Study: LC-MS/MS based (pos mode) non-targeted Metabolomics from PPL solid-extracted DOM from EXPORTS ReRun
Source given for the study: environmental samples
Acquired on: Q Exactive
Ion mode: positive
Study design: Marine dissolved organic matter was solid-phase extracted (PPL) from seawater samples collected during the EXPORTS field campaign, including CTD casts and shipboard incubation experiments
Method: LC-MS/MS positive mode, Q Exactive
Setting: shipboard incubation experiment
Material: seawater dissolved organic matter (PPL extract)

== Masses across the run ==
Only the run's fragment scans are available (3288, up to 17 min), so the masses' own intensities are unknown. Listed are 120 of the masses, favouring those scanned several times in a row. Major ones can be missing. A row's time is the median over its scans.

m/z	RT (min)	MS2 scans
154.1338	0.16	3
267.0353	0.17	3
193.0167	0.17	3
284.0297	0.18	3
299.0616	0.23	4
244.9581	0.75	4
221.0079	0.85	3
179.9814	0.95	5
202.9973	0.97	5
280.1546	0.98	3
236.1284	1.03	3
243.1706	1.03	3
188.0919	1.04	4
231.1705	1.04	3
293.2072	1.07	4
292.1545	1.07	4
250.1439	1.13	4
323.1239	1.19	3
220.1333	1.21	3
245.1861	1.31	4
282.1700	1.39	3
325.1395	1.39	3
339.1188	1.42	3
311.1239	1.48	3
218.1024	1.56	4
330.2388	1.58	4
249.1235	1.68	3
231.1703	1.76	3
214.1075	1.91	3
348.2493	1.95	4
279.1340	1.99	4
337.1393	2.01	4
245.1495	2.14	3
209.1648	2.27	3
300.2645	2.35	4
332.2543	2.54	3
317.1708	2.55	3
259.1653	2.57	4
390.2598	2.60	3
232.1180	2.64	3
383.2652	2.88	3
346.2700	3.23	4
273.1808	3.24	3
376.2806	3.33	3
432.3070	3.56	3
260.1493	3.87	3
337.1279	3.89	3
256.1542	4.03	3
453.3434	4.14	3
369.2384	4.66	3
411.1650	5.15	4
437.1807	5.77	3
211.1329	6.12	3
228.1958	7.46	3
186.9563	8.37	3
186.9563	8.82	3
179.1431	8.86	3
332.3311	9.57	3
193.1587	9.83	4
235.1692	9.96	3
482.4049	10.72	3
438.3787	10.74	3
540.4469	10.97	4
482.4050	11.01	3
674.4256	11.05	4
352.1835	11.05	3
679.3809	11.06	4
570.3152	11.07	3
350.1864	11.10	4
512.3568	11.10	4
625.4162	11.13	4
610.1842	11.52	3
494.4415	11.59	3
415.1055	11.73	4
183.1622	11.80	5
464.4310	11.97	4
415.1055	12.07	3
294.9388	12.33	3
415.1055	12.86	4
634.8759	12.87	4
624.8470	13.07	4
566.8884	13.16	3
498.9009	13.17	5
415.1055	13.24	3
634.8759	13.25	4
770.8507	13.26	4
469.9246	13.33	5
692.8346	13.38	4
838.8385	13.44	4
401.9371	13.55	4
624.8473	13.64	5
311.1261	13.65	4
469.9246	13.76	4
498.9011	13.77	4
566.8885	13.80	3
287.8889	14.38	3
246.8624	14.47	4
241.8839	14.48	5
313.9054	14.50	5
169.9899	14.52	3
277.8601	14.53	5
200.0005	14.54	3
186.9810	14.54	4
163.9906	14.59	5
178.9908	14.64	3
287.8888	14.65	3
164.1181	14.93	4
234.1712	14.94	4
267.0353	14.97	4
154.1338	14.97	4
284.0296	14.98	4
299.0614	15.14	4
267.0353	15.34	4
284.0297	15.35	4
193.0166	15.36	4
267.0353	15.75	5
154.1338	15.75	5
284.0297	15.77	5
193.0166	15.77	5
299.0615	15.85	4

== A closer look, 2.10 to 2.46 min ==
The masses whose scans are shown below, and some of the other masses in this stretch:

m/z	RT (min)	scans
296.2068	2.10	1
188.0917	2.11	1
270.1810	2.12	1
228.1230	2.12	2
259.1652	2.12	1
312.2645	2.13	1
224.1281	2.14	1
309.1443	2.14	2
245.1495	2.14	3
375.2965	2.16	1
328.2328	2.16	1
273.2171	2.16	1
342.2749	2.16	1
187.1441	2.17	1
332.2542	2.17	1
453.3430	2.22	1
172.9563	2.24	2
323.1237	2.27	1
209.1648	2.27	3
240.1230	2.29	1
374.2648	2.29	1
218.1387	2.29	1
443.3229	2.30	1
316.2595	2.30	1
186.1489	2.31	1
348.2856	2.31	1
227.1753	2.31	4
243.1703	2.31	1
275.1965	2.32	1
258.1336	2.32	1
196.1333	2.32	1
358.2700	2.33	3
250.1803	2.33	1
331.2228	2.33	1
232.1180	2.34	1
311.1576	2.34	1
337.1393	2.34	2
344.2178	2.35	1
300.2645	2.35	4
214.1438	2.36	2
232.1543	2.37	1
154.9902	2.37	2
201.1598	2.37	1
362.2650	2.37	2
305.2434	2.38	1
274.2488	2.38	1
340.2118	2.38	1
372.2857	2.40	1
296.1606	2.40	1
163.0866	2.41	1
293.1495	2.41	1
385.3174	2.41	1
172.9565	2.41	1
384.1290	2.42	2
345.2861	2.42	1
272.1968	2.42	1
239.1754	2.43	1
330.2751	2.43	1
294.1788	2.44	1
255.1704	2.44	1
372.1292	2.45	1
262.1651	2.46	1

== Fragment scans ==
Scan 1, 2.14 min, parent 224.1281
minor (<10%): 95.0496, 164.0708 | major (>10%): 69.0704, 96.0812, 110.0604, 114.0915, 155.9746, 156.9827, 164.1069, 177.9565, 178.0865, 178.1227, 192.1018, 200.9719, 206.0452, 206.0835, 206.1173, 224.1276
The ion is C12H18NO3+.
Assigned peaks: 224.1276 = C12H18NO3+ precursor; 206.1173 = C12H16NO2+ loss of H2O; 192.1018 = C11H14NO2+ loss of CH4O; 178.1227 = C11H16NO+ loss of CH2O2; 178.0865 = C10H12NO2+ loss of C2H6O; 164.1069 = C10H14NO+ loss of C2H4O2; 164.0708 = C9H10NO2+ loss of C3H8O; 114.0915 = C6H12NO+ loss of C6H6O2; 110.0604 = C6H8NO+ loss of C6H10O2; 96.0812 = C6H10N+ loss of C6H8O3; 95.0496 = C6H7O+ loss of C6H11NO2; 69.0704 = C5H9+ loss of C7H9NO3

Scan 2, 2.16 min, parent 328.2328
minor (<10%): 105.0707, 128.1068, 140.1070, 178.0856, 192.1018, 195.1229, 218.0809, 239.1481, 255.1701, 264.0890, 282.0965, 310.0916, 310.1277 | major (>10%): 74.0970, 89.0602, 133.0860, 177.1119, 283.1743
The ion is C14H34NO7+.
Assigned peaks: 177.1119 = C8H17O4+; 133.0860 = C6H13O3+; 89.0602 = C4H9O2+

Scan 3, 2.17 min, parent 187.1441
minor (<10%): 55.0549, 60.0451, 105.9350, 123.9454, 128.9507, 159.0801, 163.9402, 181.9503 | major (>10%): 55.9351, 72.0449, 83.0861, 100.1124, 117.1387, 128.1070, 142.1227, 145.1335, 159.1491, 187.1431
[M+H]+ of C9H18N2O2; best candidate, uncertain: N-(6-formamidohexyl)acetamide, CC(=O)NCCCCCCNC=O. Likely class: Carboxylic acids and derivatives.
Structure candidates for C9H18N2O2 [M+H]+, most likely first: N-(6-formamidohexyl)acetamide, CC(=O)NCCCCCCNC=O, p=62%; not listed, p=38%
Assigned peaks: 187.1431 = C9H19N2O2+ precursor; 159.1491 = C8H19N2O+ loss of CO; 145.1335 = C7H17N2O+ loss of C2H2O; 142.1227 = C8H16NO+ loss of CH3NO; 128.1070 = C7H14NO+ loss of C2H5NO; 117.1387 = C6H17N2+ loss of C3H2O2; 100.1124 = C6H14N+ loss of C3H5NO2; 83.0861 = C6H11+ loss of C3H8N2O2; 72.0449 = C3H6NO+ loss of C6H13NO; 60.0451 = C2H6NO+ loss of C7H13NO; 55.0549 = C4H7+ loss of C5H12N2O2

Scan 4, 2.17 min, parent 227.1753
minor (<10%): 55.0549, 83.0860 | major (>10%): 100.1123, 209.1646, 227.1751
The ion is C12H23N2O2+.
Assigned peaks: 227.1751 = C12H23N2O2+ precursor; 209.1646 = C12H21N2O+ loss of H2O; 100.1123 = C6H14N+ loss of C6H9NO2; 83.0860 = C6H11+ loss of C6H12N2O2; 55.0549 = C4H7+ loss of C8H16N2O2

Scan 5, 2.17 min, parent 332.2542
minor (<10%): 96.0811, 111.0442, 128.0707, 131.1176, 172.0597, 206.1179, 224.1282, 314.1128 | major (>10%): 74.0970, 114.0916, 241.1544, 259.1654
Best ion formula, uncertain: C16H34N3O4+.
Assigned peaks: 259.1654 = C12H23N2O4+ loss of C4H11N; 131.1176 = C6H15N2O+; 114.0916 = C6H12NO+; 96.0811 = C6H10N+; 74.0970 = C4H12N+

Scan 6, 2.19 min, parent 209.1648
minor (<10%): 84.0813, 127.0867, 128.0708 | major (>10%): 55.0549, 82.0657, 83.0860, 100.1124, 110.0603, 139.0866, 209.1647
The ion is C12H21N2O+.
Assigned peaks: 209.1647 = C12H21N2O+ precursor; 139.0866 = C7H11N2O+ loss of C5H10; 127.0867 = C6H11N2O+ loss of C6H10; 110.0603 = C6H8NO+ loss of C6H13N; 100.1124 = C6H14N+ loss of C6H7NO; 84.0813 = C5H10N+ loss of C7H11NO; 83.0860 = C6H11+ loss of C6H10N2O; 82.0657 = C5H8N+ loss of C7H13NO; 55.0549 = C4H7+ loss of C8H14N2O

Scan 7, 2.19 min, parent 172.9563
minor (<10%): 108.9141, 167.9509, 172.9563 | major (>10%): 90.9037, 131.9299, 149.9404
Likely inorganic or metal-containing ion.

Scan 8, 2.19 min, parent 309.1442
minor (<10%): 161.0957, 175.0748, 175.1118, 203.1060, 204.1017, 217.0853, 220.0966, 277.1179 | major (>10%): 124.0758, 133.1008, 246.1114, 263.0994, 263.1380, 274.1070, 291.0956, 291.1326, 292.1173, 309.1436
The ion is C15H21N2O5+. This scan alone may not settle the call.

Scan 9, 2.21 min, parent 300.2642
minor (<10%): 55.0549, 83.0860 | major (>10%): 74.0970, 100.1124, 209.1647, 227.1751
By mass alone: 100.1124 C6H14N+, 74.0970 C4H12N+.

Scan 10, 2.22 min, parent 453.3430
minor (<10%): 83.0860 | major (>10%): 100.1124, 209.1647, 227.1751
The ion is C24H45N4O4+.
Assigned peaks: 227.1751 = C12H23N2O2+; 209.1647 = C12H21N2O+; 100.1124 = C6H14N+

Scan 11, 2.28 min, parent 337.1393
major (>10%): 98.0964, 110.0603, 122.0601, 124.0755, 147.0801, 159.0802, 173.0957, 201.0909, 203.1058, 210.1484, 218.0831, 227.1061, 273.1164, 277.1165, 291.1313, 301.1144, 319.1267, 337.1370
By mass alone: 122.0601 C7H8NO+, 110.0603 C6H8NO+, 98.0964 C6H12N+.

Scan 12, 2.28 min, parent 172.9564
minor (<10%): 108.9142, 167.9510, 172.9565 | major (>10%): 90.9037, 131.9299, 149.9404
Likely inorganic or metal-containing ion.

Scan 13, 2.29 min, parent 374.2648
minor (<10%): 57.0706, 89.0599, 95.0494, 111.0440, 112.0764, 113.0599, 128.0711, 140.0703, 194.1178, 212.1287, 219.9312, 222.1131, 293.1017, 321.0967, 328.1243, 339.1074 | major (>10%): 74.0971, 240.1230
Best ion formula, uncertain: C18H36N3O5+. This ion alone may not settle the call. Much of the strong signal is not assigned to this ion.

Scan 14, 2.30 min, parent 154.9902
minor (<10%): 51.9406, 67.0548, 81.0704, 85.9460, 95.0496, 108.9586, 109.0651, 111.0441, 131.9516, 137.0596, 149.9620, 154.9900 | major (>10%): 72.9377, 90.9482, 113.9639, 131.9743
Likely inorganic or metal-containing ion.

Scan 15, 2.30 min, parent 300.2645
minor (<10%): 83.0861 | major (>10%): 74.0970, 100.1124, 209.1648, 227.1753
By mass alone: 100.1124 C6H14N+, 74.0970 C4H12N+.

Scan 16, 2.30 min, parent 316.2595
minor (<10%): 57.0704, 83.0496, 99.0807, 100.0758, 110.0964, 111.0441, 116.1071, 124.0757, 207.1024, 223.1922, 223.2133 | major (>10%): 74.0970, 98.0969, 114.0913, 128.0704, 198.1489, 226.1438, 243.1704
Best ion formula, uncertain: C16H34N3O3+. This ion alone may not settle the call.
Assigned peaks: 243.1704 = C12H23N2O3+ loss of C4H11N; 198.1489 = C11H20NO2+ loss of C5H14N2O; 128.0704 = C6H10NO2+ loss of C10H24N2O; 116.1071 = C6H14NO+; 114.0913 = C6H12NO+; 111.0441 = C6H7O2+; 100.0758 = C5H10NO+; 99.0807 = C6H11O+; 98.0969 = C6H12N+; 83.0496 = C5H7O+; 74.0970 = C4H12N+; 57.0704 = C4H9+

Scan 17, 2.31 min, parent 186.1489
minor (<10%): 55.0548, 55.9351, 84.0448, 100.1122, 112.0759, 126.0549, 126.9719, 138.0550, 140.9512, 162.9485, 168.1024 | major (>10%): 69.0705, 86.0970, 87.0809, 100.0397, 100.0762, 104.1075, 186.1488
C10H20NO2+; most likely C10H19NO2 as [M+H]+. No structure assigned.
Assigned peaks: 186.1488 = C10H20NO2+ precursor; 112.0759 = C6H10NO+ loss of C4H10O; 104.1075 = C5H14NO+ loss of C5H6O; 100.1122 = C6H14N+ loss of C4H6O2; 100.0762 = C5H10NO+ loss of C5H10O; 100.0397 = C4H6NO2+ loss of C6H14; 87.0809 = C5H11O+ loss of C5H9NO; 86.0970 = C5H12N+ loss of C5H8O2; 84.0448 = C4H6NO+ loss of C6H14O; 69.0705 = C5H9+ loss of C5H11NO2; 55.0548 = C4H7+ loss of C6H13NO2

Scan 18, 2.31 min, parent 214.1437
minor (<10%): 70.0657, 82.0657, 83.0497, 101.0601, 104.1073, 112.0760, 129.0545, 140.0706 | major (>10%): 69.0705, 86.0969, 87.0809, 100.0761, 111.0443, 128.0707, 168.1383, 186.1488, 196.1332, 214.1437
The ion is C11H20NO3+.
Assigned peaks: 214.1437 = C11H20NO3+ precursor; 196.1332 = C11H18NO2+ loss of H2O; 186.1488 = C10H20NO2+ loss of CO; 168.1383 = C10H18NO+ loss of CH2O2; 140.0706 = C7H10NO2+ loss of C4H10O; 128.0707 = C6H10NO2+ loss of C5H10O; 112.0760 = C6H10NO+ loss of C5H10O2; 111.0443 = C6H7O2+ loss of C5H13NO; 104.1073 = C5H14NO+ loss of C6H6O2; 100.0761 = C5H10NO+ loss of C6H10O2; 87.0809 = C5H11O+ loss of C6H9NO2; 86.0969 = C5H12N+ loss of C6H8O3; 70.0657 = C4H8N+ loss of C7H12O3; 69.0705 = C5H9+ loss of C6H11NO3

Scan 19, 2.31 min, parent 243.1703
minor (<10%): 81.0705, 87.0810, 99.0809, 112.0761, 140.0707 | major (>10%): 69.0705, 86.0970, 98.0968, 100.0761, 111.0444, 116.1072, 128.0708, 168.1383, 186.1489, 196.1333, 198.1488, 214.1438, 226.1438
The ion is C12H23N2O3+.
Assigned peaks: 226.1438 = C12H20NO3+ loss of NH3; 214.1438 = C11H20NO3+ loss of CH3N; 198.1488 = C11H20NO2+ loss of CH3NO; 196.1333 = C11H18NO2+ loss of CH5NO; 186.1489 = C10H20NO2+ loss of C2H3NO; 168.1383 = C10H18NO+ loss of C2H5NO2; 140.0707 = C7H10NO2+ loss of C5H13NO; 128.0708 = C6H10NO2+ loss of C6H13NO; 116.1072 = C6H14NO+ loss of C6H9NO2; 112.0761 = C6H10NO+ loss of C6H13NO2; 111.0444 = C6H7O2+ loss of C6H16N2O; 100.0761 = C5H10NO+ loss of C7H13NO2; 99.0809 = C6H11O+ loss of C6H12N2O2; 98.0968 = C6H12N+ loss of C6H11NO3; 87.0810 = C5H11O+ loss of C7H12N2O2; 86.0970 = C5H12N+ loss of C7H11NO3; 81.0705 = C6H9+ loss of C6H14N2O3; 69.0705 = C5H9+ loss of C7H14N2O3

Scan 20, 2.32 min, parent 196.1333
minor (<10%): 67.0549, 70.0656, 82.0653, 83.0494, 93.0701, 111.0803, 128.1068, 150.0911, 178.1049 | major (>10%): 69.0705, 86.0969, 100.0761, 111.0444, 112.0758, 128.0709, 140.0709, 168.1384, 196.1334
The ion is C11H18NO2+.
Assigned peaks: 196.1334 = C11H18NO2+ precursor; 168.1384 = C10H18NO+ loss of CO; 150.0911 = C9H12NO+ loss of C2H6O; 140.0709 = C7H10NO2+ loss of C4H8; 128.1068 = C7H14NO+ loss of C4H4O; 128.0709 = C6H10NO2+ loss of C5H8; 112.0758 = C6H10NO+ loss of C5H8O; 111.0803 = C7H11O+ loss of C4H7NO; 111.0444 = C6H7O2+ loss of C5H11N; 100.0761 = C5H10NO+ loss of C6H8O; 93.0701 = C7H9+ loss of C4H9NO2; 86.0969 = C5H12N+ loss of C6H6O2; 83.0494 = C5H7O+ loss of C6H11NO; 82.0653 = C5H8N+ loss of C6H10O2; 70.0656 = C4H8N+ loss of C7H10O2; 69.0705 = C5H9+ loss of C6H9NO2; 67.0549 = C5H7+ loss of C6H11NO2

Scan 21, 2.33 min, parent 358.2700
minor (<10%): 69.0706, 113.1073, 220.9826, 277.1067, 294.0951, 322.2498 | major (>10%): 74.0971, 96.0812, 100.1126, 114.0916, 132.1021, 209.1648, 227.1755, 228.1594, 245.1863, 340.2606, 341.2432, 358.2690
[M+H]+ of C18H35N3O4; best candidate, uncertain: 6-[6-(6-aminohexanoylamino)hexanoylamino]hexanoic acid, NCCCCCC(=O)NCCCCCC(=O)NCCCCCC(=O)O.
Structure candidates for C18H35N3O4 [M+H]+, most likely first: 6-[6-(6-aminohexanoylamino)hexanoylamino]hexanoic acid, NCCCCCC(=O)NCCCCCC(=O)NCCCCCC(=O)O, p=70%; not listed, p=30%
Assigned peaks: 358.2690 = C18H36N3O4+ precursor; 340.2606 = C18H34N3O3+ loss of H2O; 322.2498 = C18H32N3O2+ loss of 2 H2O; 245.1863 = C12H25N2O3+ loss of C6H11NO; 228.1594 = C12H22NO3+ loss of C6H14N2O; 227.1755 = C12H23N2O2+ loss of C6H13NO2; 209.1648 = C12H21N2O+ loss of C6H15NO3; 132.1021 = C6H14NO2+; 114.0916 = C6H12NO+; 113.1073 = C6H13N2+; 100.1126 = C6H14N+; 96.0812 = C6H10N+; 74.0971 = C4H12N+; 69.0706 = C5H9+

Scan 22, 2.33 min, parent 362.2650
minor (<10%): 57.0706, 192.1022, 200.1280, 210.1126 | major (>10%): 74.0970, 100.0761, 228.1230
Best ion formula, uncertain: C17H36N3O5+. This ion alone may not settle the call.
Assigned peaks: 100.0761 = C5H10NO+; 74.0970 = C4H12N+

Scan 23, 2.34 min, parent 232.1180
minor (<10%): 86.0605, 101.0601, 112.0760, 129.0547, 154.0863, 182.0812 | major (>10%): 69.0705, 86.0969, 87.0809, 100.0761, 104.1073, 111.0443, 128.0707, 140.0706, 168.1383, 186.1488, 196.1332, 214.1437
C10H18NO5+; most likely C10H17NO5 as [M+H]+. No structure assigned.
Assigned peaks: 182.0812 = C9H12NO3+; 154.0863 = C8H12NO2+ loss of C2H6O3; 140.0706 = C7H10NO2+ loss of C3H8O3; 129.0547 = C6H9O3+ loss of C4H9NO2; 128.0707 = C6H10NO2+ loss of C4H8O3; 112.0760 = C6H10NO+ loss of C4H8O4; 111.0443 = C6H7O2+ loss of C4H11NO3; 104.1073 = C5H14NO+ loss of C5H4O4; 101.0601 = C5H9O2+ loss of C5H9NO3; 100.0761 = C5H10NO+ loss of C5H8O4; 87.0809 = C5H11O+ loss of C5H7NO4; 86.0969 = C5H12N+ loss of C5H6O5; 86.0605 = C4H8NO+ loss of C6H10O4; 69.0705 = C5H9+ loss of C5H9NO5

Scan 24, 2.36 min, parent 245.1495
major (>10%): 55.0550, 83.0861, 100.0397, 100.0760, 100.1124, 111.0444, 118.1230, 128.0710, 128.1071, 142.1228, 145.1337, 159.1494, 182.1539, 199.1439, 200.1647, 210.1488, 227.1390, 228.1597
The ion is C11H21N2O4+.
Assigned peaks: 227.1390 = C11H19N2O3+ loss of H2O; 199.1439 = C10H19N2O2+ loss of CH2O2; 159.1494 = C8H19N2O+ loss of C3H2O3; 145.1337 = C7H17N2O+ loss of C4H4O3; 142.1228 = C8H16NO+ loss of C3H5NO3; 128.1071 = C7H14NO+ loss of C4H7NO3; 128.0710 = C6H10NO2+ loss of C5H11NO2; 118.1230 = C6H16NO+ loss of C5H5NO3; 111.0444 = C6H7O2+ loss of C5H14N2O2; 100.1124 = C6H14N+ loss of C5H7NO4; 100.0760 = C5H10NO+ loss of C6H11NO3; 100.0397 = C4H6NO2+ loss of C7H15NO2; 83.0861 = C6H11+ loss of C5H10N2O4; 55.0550 = C4H7+ loss of C7H14N2O4

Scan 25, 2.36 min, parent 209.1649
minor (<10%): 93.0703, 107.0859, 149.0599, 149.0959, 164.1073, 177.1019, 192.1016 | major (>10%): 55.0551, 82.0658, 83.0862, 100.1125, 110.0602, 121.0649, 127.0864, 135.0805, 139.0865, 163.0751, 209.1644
The ion is C12H21N2O+. This scan alone may not settle the call.
Assigned peaks: 209.1644 = C12H21N2O+ precursor; 164.1073 = C10H14NO+ loss of C2H7N; 149.0959 = C10H13O+ loss of C2H8N2; 139.0865 = C7H11N2O+ loss of C5H10; 135.0805 = C9H11O+ loss of C3H10N2; 127.0864 = C6H11N2O+ loss of C6H10; 121.0649 = C8H9O+ loss of C4H12N2; 110.0602 = C6H8NO+ loss of C6H13N; 107.0859 = C8H11+ loss of C4H10N2O; 100.1125 = C6H14N+ loss of C6H7NO; 93.0703 = C7H9+ loss of C5H12N2O; 83.0862 = C6H11+ loss of C6H10N2O; 82.0658 = C5H8N+ loss of C7H13NO; 55.0551 = C4H7+ loss of C8H14N2O

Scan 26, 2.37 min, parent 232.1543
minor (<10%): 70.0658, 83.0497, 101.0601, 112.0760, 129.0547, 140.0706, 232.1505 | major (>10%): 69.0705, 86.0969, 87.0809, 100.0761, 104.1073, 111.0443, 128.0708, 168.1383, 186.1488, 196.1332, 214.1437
The ion is C11H22NO4+.
Assigned peaks: 214.1437 = C11H20NO3+ loss of H2O; 196.1332 = C11H18NO2+ loss of 2 H2O; 186.1488 = C10H20NO2+ loss of CH2O2; 168.1383 = C10H18NO+ loss of CH2O2 + H2O; 128.0708 = C6H10NO2+ loss of C5H12O2; 112.0760 = C6H10NO+ loss of C5H12O3; 111.0443 = C6H7O2+; 104.1073 = C5H14NO+ loss of C6H8O3; 101.0601 = C5H9O2+ loss of C6H13NO2; 100.0761 = C5H10NO+ loss of C6H12O3; 87.0809 = C5H11O+ loss of C6H11NO3; 86.0969 = C5H12N+ loss of C6H10O4; 69.0705 = C5H9+ loss of C6H13NO4

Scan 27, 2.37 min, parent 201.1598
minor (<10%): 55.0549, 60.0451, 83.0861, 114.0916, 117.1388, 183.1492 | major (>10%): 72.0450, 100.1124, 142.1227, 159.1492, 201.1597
N,n'-diacetyl-1,6-diaminohexane, C10H20N2O2, [M+H]+, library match (level 2). SMILES CC(=O)NCCCCCCNC(C)=O. Compound class: Carboxylic acids and derivatives.
Assigned peaks: 201.1597 = C10H21N2O2+ precursor; 183.1492 = C10H19N2O+ loss of H2O; 159.1492 = C8H19N2O+ loss of C2H2O; 142.1227 = C8H16NO+ (*CCCCCCNC(C)=O); 117.1388 = C6H17N2+ loss of C4H4O2; 100.1124 = C6H14N+ loss of C4H7NO2; 83.0861 = C6H11+ loss of C4H10N2O2; 72.0450 = C3H6NO+ loss of C7H15NO; 60.0451 = C2H6NO+ loss of C8H15NO; 55.0549 = C4H7+ loss of C6H14N2O2

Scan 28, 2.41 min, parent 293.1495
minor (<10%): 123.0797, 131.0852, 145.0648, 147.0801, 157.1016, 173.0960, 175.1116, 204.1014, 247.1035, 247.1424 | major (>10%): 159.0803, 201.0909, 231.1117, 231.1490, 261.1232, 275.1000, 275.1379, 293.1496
Best ion formula, uncertain: C15H21N2O4+.
Assigned peaks: 293.1496 = C15H21N2O4+ precursor; 261.1232 = C14H17N2O3+ loss of CH4O; 231.1490 = C14H19N2O+ loss of CH2O3; 201.0909 = C13H13O2+ loss of C2H8N2O2; 175.1116 = C12H15O+ loss of C3H6N2O3; 173.0960 = C12H13O+ loss of C3H8N2O3; 159.0803 = C11H11O+ loss of C4H10N2O3; 157.1016 = C12H13+ loss of C3H8N2O4; 147.0801 = C10H11O+ loss of C5H10N2O3; 145.0648 = C10H9O+ loss of C5H12N2O3; 131.0852 = C10H11+ loss of C5H10N2O4

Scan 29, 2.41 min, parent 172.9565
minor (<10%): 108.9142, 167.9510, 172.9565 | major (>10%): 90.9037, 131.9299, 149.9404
Likely inorganic or metal-containing ion.

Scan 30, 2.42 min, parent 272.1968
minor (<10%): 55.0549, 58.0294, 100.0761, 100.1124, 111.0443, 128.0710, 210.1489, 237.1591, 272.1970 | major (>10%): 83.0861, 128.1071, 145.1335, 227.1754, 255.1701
The ion is C13H26N3O3+. Likely class: Carboxylic acids and derivatives.
Assigned peaks: 272.1970 = C13H26N3O3+ precursor; 255.1701 = C13H23N2O3+ loss of NH3; 227.1754 = C12H23N2O2+ loss of CH3NO; 145.1335 = C7H17N2O+ loss of C6H9NO2; 128.1071 = C7H14NO+ loss of C6H12N2O2; 128.0710 = C6H10NO2+ loss of C7H16N2O; 111.0443 = C6H7O2+ loss of C7H19N3O; 100.1124 = C6H14N+ loss of C7H12N2O3; 100.0761 = C5H10NO+ loss of C8H16N2O2; 83.0861 = C6H11+ loss of C7H15N3O3; 58.0294 = C2H4NO+; 55.0549 = C4H7+

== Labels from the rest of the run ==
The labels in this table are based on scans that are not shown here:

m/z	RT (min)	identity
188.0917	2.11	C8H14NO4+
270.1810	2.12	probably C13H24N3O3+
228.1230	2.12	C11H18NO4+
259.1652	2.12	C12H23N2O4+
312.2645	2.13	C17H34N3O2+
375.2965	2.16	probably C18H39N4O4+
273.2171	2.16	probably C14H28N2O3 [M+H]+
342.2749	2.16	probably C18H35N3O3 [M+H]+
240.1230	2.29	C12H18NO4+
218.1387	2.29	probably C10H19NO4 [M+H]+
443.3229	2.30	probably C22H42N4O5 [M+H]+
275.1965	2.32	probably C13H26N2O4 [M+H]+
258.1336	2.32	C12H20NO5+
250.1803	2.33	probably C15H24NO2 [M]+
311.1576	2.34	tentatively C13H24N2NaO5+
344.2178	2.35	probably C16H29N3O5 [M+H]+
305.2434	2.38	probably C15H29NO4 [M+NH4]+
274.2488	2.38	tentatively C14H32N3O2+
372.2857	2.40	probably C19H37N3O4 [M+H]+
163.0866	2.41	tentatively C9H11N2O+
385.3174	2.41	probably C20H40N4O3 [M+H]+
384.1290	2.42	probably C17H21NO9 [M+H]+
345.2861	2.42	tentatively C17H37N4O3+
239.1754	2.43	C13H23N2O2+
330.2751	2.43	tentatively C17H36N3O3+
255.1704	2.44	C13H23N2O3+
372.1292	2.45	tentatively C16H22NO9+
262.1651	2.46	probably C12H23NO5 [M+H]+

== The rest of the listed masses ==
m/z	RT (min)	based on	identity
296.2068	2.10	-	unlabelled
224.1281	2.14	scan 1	C12H18NO3+
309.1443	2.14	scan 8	probably C15H21N2O5+
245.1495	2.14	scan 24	C11H21N2O4+
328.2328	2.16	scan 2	C14H34NO7+, in a PEG-type series, so probably a contaminant
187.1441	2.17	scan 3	tentatively N-(6-formamidohexyl)acetamide, C9H18N2O2 [M+H]+
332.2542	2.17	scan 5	tentatively C16H34N3O4+
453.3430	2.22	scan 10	C24H45N4O4+
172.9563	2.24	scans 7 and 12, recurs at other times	probably an inorganic or metal-containing ion (perhaps background, or a peak's tail)
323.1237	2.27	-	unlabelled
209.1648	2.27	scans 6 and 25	C12H21N2O+
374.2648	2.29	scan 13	tentatively C18H36N3O5+ (the spectrum may be mixed)
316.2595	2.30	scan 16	tentatively C16H34N3O3+
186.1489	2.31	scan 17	probably C10H19NO2 [M+H]+
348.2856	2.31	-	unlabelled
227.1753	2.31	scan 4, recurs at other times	C12H23N2O2+ (perhaps background, or a peak's tail)
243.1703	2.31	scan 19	C12H23N2O3+
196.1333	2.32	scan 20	C11H18NO2+
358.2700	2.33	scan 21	tentatively 6-[6-(6-aminohexanoylamino)hexanoylamino]hexanoic acid, C18H35N3O4 [M+H]+, usually a lab contaminant
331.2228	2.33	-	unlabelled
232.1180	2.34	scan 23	probably C10H17NO5 [M+H]+
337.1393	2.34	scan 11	unlabelled
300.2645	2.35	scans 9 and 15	unlabelled
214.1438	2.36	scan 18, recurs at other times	C11H20NO3+ (perhaps background, or a peak's tail)
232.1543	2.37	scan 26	C11H22NO4+
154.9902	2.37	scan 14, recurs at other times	probably an inorganic or metal-containing ion (perhaps background, or a peak's tail)
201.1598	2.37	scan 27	putatively N,n'-diacetyl-1,6-diaminohexane, C10H20N2O2 [M+H]+
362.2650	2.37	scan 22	tentatively C17H36N3O5+
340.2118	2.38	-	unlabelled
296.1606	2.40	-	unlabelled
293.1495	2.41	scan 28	tentatively C15H21N2O4+
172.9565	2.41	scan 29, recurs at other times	probably an inorganic or metal-containing ion (perhaps background, or a peak's tail)
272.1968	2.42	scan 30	C13H26N3O3+
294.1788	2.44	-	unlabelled